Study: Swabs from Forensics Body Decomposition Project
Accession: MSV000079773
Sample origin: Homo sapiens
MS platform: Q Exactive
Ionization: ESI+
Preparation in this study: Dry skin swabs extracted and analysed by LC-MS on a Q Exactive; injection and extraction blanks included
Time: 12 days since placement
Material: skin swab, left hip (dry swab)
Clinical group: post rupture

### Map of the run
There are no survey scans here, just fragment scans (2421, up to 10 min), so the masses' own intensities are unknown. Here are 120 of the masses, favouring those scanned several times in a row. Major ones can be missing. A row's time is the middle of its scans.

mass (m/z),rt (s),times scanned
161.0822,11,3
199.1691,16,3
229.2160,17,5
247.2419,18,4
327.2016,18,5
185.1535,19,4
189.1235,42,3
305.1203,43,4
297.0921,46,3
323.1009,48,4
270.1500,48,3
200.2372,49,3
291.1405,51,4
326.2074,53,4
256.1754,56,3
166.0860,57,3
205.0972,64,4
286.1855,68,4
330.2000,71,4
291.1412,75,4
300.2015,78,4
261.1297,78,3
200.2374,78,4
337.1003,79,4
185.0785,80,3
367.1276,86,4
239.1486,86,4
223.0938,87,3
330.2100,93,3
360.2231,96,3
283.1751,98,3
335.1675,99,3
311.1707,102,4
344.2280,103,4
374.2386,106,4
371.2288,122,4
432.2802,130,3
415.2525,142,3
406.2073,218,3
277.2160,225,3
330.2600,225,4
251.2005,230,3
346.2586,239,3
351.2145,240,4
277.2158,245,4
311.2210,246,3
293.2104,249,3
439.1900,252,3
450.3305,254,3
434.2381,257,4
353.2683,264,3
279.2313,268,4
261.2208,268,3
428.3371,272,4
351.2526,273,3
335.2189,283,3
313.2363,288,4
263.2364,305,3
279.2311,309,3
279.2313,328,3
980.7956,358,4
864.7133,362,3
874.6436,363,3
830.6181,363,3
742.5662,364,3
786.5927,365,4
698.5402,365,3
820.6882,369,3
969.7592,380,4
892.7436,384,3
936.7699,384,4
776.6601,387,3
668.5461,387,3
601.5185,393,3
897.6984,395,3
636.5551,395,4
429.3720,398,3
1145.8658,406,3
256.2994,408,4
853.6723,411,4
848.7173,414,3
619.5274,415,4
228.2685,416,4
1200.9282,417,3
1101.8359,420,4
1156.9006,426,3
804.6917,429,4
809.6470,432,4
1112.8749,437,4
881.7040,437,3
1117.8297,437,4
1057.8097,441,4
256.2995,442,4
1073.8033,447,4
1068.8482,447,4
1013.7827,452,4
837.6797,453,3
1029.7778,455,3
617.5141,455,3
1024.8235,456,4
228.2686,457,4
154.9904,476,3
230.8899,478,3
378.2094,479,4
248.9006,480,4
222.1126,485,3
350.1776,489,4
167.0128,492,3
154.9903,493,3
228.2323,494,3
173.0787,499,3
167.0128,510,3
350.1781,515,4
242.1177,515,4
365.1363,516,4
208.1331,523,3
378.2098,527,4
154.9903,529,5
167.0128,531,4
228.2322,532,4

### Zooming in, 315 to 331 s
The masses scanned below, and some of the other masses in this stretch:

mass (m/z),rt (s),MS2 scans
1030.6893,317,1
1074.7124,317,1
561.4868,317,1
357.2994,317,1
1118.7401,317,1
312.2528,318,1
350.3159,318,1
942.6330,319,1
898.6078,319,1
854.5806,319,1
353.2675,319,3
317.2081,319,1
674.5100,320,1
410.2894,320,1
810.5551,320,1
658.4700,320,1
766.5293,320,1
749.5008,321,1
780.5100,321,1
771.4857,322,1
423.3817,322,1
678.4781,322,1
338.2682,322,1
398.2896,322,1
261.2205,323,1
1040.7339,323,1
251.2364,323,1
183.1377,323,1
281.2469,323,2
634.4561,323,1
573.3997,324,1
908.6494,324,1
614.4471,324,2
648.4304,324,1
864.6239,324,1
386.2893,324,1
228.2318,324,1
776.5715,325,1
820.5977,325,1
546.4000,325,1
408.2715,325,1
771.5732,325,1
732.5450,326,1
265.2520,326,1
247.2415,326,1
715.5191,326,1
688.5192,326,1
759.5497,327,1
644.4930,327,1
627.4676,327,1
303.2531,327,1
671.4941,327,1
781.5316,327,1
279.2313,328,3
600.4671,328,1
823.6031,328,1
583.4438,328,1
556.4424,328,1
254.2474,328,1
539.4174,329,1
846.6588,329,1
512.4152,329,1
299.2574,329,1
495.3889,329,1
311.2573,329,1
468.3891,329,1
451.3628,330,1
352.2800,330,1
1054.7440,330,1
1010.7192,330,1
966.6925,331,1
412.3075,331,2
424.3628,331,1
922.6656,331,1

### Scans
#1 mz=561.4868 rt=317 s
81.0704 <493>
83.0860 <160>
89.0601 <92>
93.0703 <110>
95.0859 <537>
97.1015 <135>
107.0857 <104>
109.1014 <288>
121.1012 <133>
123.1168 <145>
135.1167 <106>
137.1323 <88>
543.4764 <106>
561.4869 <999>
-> The ion is C36H65O4+. Confidence 1.00.

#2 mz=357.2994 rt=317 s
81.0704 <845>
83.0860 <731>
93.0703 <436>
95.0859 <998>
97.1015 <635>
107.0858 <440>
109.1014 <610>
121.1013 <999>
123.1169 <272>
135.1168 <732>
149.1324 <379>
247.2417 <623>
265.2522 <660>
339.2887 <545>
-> [M+H]+ of MG 18:1, C21H40O4; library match, given at the level the spectrum supports. Double-bond position and branching are not determined.

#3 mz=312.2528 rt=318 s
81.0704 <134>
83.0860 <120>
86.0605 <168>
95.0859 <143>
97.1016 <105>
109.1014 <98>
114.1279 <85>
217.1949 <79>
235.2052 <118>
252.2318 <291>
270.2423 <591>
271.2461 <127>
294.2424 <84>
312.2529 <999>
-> The ion is C18H34NO3+. Confidence 0.99.

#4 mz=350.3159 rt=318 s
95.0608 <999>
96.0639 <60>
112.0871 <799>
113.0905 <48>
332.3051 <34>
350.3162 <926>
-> Likely formula C21H39N3O ([M+H]+, ion C21H40N3O+). Confidence 0.99. Class: Fatty Acyls.

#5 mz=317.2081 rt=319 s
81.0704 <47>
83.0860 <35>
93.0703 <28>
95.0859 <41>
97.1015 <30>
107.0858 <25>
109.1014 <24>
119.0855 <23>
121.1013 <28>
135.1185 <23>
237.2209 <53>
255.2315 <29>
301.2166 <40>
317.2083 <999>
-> The ion is C18H30NaO3+. Another ion of the same compound would help confirm this. Confidence 0.98.

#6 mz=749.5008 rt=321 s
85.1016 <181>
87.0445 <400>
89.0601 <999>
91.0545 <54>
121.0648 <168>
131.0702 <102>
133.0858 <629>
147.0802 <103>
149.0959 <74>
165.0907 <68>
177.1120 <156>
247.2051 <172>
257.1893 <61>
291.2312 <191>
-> [M+H]+ of C39H72O13; a weak lead is CCCCCCCCCc1ccc(OCCOCCOCCOCCOCCOCCOCCOCCOCCOCCOCCOCCO)cc1 or something close to it. Confidence 0.52.
Candidates for C39H72O13 [M+H]+, with the chance of each:
CCCCCCCCCc1ccc(OCCOCCOCCOCCOCCOCCOCCOCCOCCOCCOCCOCCO)cc1, p=0.38
other, p=0.62

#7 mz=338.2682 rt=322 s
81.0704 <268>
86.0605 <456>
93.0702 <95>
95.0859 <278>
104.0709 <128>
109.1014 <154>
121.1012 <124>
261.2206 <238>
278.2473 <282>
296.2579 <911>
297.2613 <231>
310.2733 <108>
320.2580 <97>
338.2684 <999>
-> The ion is C20H36NO3+. Confidence 0.99.

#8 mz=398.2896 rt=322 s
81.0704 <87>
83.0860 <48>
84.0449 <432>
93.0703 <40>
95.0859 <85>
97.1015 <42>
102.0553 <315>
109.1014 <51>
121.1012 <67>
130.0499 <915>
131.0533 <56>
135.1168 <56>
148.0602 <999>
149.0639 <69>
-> Tentatively the lipid FA 17:1 amide of glutamic acid (C22H39NO5, [M+H]+). Confidence 0.52.

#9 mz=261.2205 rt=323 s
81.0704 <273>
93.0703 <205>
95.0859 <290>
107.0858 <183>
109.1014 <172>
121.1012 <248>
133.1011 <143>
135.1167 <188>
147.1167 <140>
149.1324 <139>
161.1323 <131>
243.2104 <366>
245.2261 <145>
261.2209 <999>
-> The ion is C18H29O+. Confidence 1.00.

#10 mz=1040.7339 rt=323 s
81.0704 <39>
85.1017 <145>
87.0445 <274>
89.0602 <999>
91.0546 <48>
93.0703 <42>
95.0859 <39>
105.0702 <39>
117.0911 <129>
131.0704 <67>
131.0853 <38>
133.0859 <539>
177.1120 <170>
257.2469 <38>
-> Low-mass fragments fit 89.0602 C4H9O2+, 87.0445 C4H7O2+, 85.1017 C6H13+. Possible markers: 89.0602 (polyethylene glycol unit). No confident formula. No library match.

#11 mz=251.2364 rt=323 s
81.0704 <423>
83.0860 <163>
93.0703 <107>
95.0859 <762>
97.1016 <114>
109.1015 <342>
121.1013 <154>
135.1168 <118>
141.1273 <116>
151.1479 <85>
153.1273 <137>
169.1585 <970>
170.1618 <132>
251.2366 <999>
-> The ion is C17H31O+. Confidence 0.99.

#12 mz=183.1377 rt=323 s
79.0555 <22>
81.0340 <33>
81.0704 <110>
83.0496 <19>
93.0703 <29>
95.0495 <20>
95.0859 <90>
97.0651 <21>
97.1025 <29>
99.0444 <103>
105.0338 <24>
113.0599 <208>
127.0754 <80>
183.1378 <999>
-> The ion is C11H19O2+. Confidence 1.00.

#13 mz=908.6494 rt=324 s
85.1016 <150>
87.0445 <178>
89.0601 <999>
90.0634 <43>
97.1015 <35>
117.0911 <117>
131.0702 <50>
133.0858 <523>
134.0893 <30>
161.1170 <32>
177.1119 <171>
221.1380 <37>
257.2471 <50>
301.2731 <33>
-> Likely formula C44H90O17 ([M+NH4]+, ion C44H94NO17+). Confidence 0.95. Class: Organooxygen compounds.

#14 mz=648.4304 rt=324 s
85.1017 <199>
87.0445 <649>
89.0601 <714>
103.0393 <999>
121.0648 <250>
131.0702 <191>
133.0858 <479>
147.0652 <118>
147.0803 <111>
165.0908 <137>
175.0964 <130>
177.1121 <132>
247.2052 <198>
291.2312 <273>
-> Likely formula C33H58O11 ([M+NH4]+, ion C33H62NO11+). Confidence 0.97.
Candidates for C33H58O11 [M+NH4]+, with the chance of each:
CCCCCCCCCc1ccc(OCCOCCOCCOCCOCCOCCOCCOCCOCC(=O)O)cc1 (in silico), p=0.11
CCC(C)CCC(CC)c1ccc(OCCOCCOCCOCCOCCOCCOCCOCCOCC(=O)O)cc1, p=0.05
other, p=0.84

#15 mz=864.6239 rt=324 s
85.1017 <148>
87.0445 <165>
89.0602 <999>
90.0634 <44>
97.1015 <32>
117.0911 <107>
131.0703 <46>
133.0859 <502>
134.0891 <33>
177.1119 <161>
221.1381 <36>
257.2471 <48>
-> Likely formula C42H86O16 ([M+NH4]+, ion C42H90NO16+). Confidence 0.92.

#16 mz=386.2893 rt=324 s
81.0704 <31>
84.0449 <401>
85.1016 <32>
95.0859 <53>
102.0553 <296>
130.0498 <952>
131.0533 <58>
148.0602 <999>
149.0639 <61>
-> Level 2: C21H39NO5 | [M+H]+ | CCCCCCCCCCCCCCCC(=O)NC(CCC(=O)O)C(=O)O Branching and double-bond position are not determined by this spectrum.

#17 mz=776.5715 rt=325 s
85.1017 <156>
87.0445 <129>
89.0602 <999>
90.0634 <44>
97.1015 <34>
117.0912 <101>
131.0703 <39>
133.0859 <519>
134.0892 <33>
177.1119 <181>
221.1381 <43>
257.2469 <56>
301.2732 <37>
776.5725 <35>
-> Likely formula C38H78O14 ([M+NH4]+, ion C38H82NO14+). Confidence 0.91. Class: Organooxygen compounds.

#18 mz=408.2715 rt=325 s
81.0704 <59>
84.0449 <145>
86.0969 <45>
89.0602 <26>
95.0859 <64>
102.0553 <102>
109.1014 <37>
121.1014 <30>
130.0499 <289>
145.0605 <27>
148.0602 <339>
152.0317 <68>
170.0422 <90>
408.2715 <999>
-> Comes out with scan 16, and together they fit one molecule, C21H39NO5, as [M+H]+ there and [M+Na]+ here. From this scan alone: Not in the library, but it fragments like FA 19:2 amide of glutamic acid offset by -16.0313 = -CH4. (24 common, 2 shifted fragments) So [M+H]+ of C23H37NO5. The formula is firmer than the structure.

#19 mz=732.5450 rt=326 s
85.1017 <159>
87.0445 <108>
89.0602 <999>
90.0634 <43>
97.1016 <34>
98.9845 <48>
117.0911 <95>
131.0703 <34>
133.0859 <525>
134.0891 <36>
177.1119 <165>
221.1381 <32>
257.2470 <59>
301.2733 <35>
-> [M+NH4]+ of C36H74O13; a weak lead is CCCCCCCCCCCCOCCOCCOCCOCCOCCOCCOCCOCCOCCOCCOCCOCCO or something close to it. Confidence 0.55. Class: Organooxygen compounds.

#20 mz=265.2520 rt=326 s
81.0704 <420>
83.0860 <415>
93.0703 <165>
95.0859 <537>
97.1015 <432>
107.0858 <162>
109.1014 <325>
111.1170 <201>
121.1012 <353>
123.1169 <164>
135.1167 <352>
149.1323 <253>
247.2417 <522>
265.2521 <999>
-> The ion is C18H33O+. Confidence 1.00.

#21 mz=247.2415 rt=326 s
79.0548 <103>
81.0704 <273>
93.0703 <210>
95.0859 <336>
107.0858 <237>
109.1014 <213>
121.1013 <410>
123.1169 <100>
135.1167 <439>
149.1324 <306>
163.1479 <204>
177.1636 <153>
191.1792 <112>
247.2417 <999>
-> The ion is C18H31+. Confidence 1.00.

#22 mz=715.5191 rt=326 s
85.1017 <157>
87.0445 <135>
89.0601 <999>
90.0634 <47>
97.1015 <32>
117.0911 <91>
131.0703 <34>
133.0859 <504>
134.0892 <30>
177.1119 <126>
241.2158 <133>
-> Comes out with scan 19, and together they fit one molecule, C36H74O13, as [M+NH4]+ there and [M+H]+ here. The ion is then C36H75O13+.

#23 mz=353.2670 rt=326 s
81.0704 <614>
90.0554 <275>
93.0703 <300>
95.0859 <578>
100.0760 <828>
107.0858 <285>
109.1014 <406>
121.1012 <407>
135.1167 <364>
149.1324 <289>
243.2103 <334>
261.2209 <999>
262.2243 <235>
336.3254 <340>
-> [M+H]+ of MG 18:3, C21H36O4. Confidence 0.90.

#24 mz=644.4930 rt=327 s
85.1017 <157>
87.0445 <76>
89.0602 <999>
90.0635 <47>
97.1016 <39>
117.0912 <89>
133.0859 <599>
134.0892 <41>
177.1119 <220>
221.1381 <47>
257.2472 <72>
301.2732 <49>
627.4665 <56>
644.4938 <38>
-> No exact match. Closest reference: Polidocanol, CCCCCCCCCCCCOCCOCCOCCOCCOCCOCCOCCOCCOCCO ([M+NH4]+ 600.4681), shifted by +44.0262 (+C2H4O). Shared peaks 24, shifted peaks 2. Likely C32H66O11, observed as [M+NH4]+. The scaffold is a hypothesis.

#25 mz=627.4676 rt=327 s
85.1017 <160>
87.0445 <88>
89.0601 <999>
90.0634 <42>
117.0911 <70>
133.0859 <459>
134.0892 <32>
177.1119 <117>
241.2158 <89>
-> Appears at about the same time as scan 24, and the two masses fit one molecule, C32H66O11, as [M+NH4]+ there and [M+H]+ here. [M+H]+ of C32H66O11; a weak lead is CCCCCCCCCCCCOCCOCCOCCOCCOCCOCCOCCOCCOCCOCCO or something close to it. Confidence 0.56. Class: Organooxygen compounds.

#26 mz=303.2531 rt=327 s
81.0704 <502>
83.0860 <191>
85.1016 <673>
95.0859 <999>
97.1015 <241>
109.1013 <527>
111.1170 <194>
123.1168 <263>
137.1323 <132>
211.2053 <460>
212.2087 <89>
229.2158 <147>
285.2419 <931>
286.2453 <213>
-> [M+H]+ of C17H34O4. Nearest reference: MG 14:0; the fit is partial.

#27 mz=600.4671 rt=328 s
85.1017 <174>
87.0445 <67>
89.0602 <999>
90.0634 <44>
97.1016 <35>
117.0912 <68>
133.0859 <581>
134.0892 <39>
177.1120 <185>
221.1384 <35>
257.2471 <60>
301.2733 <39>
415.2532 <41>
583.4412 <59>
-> Likely formula C30H62O10 ([M+NH4]+, ion C30H66NO10+). Confidence 0.96.
Candidates for C30H62O10 [M+NH4]+, with the chance of each:
CCCCCCCCCCOCC(C)OCC(C)OCCOCCOCCOCCOCCOCCOCCO, p=0.51
Polidocanol, CCCCCCCCCCCCOCCOCCOCCOCCOCCOCCOCCOCCOCCO, p=0.03
other, p=0.46

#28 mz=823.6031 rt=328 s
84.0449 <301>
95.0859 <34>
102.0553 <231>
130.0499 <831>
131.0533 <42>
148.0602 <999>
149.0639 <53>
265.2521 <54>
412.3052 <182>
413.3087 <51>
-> Likely formula C23H41NO5 ([2M+H]+, ion C46H83N2O10+). Another ion of the same compound would help confirm this. Confidence 0.80.

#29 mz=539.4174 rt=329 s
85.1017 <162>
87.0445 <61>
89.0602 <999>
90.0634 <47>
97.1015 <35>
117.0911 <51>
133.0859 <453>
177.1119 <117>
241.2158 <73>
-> Likely Octaethylene glycol monododecyl ether, CCCCCCCCCCCCOCCOCCOCCOCCOCCOCCOCCOCCO or a close isomer (C28H58O9, [M+H]+). Confidence 0.76. Class: Organooxygen compounds.

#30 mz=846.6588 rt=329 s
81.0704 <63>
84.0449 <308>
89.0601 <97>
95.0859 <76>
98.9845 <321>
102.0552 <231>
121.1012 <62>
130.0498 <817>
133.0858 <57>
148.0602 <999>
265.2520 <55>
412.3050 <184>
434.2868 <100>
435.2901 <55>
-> Low-mass fragments fit 130.0498 C5H8NO3+, 102.0552 C4H8NO2+, 95.0859 C7H11+, 89.0601 C4H9O2+, 84.0449 C4H6NO+. Possible markers: 84.0449 (glutamate or glutamine fragment). No confident formula. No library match.

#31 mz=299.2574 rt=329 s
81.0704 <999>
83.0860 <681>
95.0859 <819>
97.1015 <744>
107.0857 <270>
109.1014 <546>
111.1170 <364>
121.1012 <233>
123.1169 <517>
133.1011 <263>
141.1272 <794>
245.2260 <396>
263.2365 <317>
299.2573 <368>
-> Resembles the [M+H]+ spectrum of FA 18:2 (m/z 281.2475); the precursor differs by +H2O. 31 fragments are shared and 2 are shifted. Ion formula C18H35O3+. The formula is firmer than the structure.

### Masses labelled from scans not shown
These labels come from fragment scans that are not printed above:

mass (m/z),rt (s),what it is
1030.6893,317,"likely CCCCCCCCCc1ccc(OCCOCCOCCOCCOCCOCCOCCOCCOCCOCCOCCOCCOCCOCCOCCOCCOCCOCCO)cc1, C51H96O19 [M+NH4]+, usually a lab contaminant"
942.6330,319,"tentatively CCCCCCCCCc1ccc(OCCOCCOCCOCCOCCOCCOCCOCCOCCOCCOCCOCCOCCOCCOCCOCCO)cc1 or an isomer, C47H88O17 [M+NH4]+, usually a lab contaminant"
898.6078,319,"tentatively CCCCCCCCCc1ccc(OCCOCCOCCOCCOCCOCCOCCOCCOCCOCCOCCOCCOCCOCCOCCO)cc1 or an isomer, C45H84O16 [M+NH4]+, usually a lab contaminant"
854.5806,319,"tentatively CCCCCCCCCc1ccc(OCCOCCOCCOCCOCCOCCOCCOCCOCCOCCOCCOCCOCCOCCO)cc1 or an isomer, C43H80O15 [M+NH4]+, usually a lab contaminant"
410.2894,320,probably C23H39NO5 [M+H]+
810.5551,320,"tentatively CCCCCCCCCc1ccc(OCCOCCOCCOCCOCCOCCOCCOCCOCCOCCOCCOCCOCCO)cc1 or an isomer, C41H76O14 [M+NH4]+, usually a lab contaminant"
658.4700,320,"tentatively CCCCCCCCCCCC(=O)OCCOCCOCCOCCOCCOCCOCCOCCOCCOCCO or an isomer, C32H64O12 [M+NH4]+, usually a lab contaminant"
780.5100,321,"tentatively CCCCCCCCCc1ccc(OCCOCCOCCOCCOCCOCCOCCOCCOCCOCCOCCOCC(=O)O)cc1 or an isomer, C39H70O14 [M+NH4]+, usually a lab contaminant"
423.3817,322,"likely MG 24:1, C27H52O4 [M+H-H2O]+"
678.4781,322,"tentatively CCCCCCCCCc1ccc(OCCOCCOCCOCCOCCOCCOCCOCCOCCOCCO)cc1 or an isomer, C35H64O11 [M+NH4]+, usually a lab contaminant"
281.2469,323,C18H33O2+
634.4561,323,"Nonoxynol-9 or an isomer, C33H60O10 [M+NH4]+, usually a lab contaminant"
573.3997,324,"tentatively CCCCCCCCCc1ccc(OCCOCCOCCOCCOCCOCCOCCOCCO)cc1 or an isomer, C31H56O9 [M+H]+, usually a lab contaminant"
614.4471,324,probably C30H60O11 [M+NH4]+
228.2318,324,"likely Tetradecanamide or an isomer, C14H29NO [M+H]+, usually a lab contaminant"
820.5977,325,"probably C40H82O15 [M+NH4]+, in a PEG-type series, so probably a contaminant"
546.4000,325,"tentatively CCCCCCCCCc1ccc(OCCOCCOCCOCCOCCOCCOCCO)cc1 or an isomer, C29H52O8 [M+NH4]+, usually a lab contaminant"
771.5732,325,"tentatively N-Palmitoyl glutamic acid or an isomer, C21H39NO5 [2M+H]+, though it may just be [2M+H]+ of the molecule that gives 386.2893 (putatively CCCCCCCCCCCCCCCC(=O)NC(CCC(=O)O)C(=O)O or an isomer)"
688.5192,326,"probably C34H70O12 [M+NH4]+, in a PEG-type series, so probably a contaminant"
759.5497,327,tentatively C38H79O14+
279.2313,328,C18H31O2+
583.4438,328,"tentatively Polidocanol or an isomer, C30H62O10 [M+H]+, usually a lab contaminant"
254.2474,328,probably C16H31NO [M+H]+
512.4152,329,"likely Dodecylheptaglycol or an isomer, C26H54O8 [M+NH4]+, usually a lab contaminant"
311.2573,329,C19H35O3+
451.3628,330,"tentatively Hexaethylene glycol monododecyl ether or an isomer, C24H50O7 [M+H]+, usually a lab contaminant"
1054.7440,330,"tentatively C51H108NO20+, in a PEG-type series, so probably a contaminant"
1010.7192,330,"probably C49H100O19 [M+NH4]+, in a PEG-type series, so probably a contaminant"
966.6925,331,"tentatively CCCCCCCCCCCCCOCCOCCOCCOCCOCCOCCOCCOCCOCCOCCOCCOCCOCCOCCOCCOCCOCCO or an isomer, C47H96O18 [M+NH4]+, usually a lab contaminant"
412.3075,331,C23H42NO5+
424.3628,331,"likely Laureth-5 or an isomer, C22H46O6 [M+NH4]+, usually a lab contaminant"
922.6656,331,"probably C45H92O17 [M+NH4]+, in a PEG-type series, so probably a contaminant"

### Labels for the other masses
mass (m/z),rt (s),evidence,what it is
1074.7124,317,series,"likely a PEG-type polymer or detergent, one of a series with steps of C2H4O"
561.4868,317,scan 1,C36H65O4+
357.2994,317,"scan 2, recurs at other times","putatively MG 18:1, C21H40O4 [M+H]+ (perhaps background, or a peak's tail)"
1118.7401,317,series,"likely a PEG-type polymer or detergent, one of a series with steps of C2H4O"
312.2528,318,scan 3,C18H34NO3+
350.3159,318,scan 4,probably C21H39N3O [M+H]+
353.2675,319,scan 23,"MG 18:3, C21H36O4 [M+H]+"
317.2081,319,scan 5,probably C18H30NaO3+
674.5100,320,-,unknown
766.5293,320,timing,"probably [M+NH4]+ of the molecule that gives 749.5008 (C39H72O13), usually a lab contaminant"
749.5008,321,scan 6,"tentatively CCCCCCCCCc1ccc(OCCOCCOCCOCCOCCOCCOCCOCCOCCOCCOCCOCCO)cc1 or an isomer, C39H72O13 [M+H]+, usually a lab contaminant"
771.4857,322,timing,"probably [M+Na]+ of the molecule that gives 749.5008 (C39H72O13), usually a lab contaminant"
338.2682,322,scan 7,C20H36NO3+
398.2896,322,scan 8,"tentatively FA 17:1 amide of glutamic acid, C22H39NO5 [M+H]+"
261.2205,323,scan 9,C18H29O+
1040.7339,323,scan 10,unknown
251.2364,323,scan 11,C17H31O+
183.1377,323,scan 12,C11H19O2+
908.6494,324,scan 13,"probably C44H90O17 [M+NH4]+, in a PEG-type series, so probably a contaminant"
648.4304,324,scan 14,probably C33H58O11 [M+NH4]+
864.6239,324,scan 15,"probably C42H86O16 [M+NH4]+, in a PEG-type series, so probably a contaminant"
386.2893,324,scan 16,"putatively CCCCCCCCCCCCCCCC(=O)NC(CCC(=O)O)C(=O)O or an isomer, C21H39NO5 [M+H]+"
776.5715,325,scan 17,"probably C38H78O14 [M+NH4]+, in a PEG-type series, so probably a contaminant"
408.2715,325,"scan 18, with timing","probably C23H37NO5 [M+H]+, though it may just be [M+Na]+ of the molecule that gives 386.2893 (putatively CCCCCCCCCCCCCCCC(=O)NC(CCC(=O)O)C(=O)O or an isomer)"
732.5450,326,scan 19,"tentatively CCCCCCCCCCCCOCCOCCOCCOCCOCCOCCOCCOCCOCCOCCOCCOCCO or an isomer, C36H74O13 [M+NH4]+, usually a lab contaminant"
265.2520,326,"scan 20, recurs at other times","C18H33O+ (perhaps background, or a peak's tail)"
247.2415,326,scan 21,C18H31+
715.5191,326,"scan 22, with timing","probably [M+H]+ of the molecule that gives 732.5450 (C36H74O13), usually a lab contaminant"
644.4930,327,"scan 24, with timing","probably [M+NH4]+ of the molecule that gives 627.4676 (tentatively CCCCCCCCCCCCOCCOCCOCCOCCOCCOCCOCCOCCOCCOCCO or an isomer), usually a lab contaminant"
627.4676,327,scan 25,"tentatively CCCCCCCCCCCCOCCOCCOCCOCCOCCOCCOCCOCCOCCOCCO or an isomer, C32H66O11 [M+H]+, usually a lab contaminant"
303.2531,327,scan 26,"tentatively MG 14:0 or an isomer, C17H34O4 [M+H]+"
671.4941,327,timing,"probably [M+H]+ of the molecule that gives 688.5192 (C34H70O12), in a PEG-type series, so probably a contaminant"
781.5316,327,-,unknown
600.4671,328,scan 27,"probably C30H62O10 [M+NH4]+, in a PEG-type series, so probably a contaminant"
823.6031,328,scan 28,probably C23H41NO5 [2M+H]+
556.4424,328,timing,"probably [M+NH4]+ of the molecule that gives 539.4174 (likely Octaethylene glycol monododecyl ether or an isomer), usually a lab contaminant"
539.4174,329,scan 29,"likely Octaethylene glycol monododecyl ether or an isomer, C28H58O9 [M+H]+, usually a lab contaminant"
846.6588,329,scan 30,unknown
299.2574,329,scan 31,C18H35O3+
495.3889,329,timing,"probably [M+H]+ of the molecule that gives 512.4152 (likely Dodecylheptaglycol or an isomer), usually a lab contaminant"
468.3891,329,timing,"probably [M+NH4]+ of the molecule that gives 451.3628 (tentatively Hexaethylene glycol monododecyl ether or an isomer), usually a lab contaminant"
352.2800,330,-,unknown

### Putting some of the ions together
- At 321 s, 3 masses probably come from one molecule, tentatively CCCCCCCCCc1ccc(OCCOCCOCCOCCOCCOCCOCCOCCOCCOCCOCCOCCO)cc1 or an isomer (C39H72O13), usually a lab contaminant: 749.5008 [M+H]+, 771.4857 [M+Na]+ and 766.5293 [M+NH4]+.
- At 326 s, 2 masses probably come from one molecule, tentatively CCCCCCCCCCCCOCCOCCOCCOCCOCCOCCOCCOCCOCCOCCOCCOCCO or an isomer (C36H74O13), usually a lab contaminant: 732.5450 [M+NH4]+ and 715.5191 [M+H]+.
- At 326 s, 2 masses probably come from one molecule, C34H70O12, in a PEG-type series, so probably a contaminant: 688.5192 [M+NH4]+ and 671.4941 [M+H]+.
- At 327 s, 2 masses probably come from one molecule, tentatively CCCCCCCCCCCCOCCOCCOCCOCCOCCOCCOCCOCCOCCOCCO or an isomer (C32H66O11), usually a lab contaminant: 627.4676 [M+H]+ and 644.4930 [M+NH4]+.
- At 329 s, 2 masses probably come from one molecule, likely Octaethylene glycol monododecyl ether or an isomer (C28H58O9), usually a lab contaminant: 539.4174 [M+H]+ and 556.4424 [M+NH4]+.
- At 329 s, 2 masses probably come from one molecule, likely Dodecylheptaglycol or an isomer (C26H54O8), usually a lab contaminant: 512.4152 [M+NH4]+ and 495.3889 [M+H]+.
- At 330 s, 2 masses probably come from one molecule, tentatively Hexaethylene glycol monododecyl ether or an isomer (C24H50O7), usually a lab contaminant: 451.3628 [M+H]+ and 468.3891 [M+NH4]+.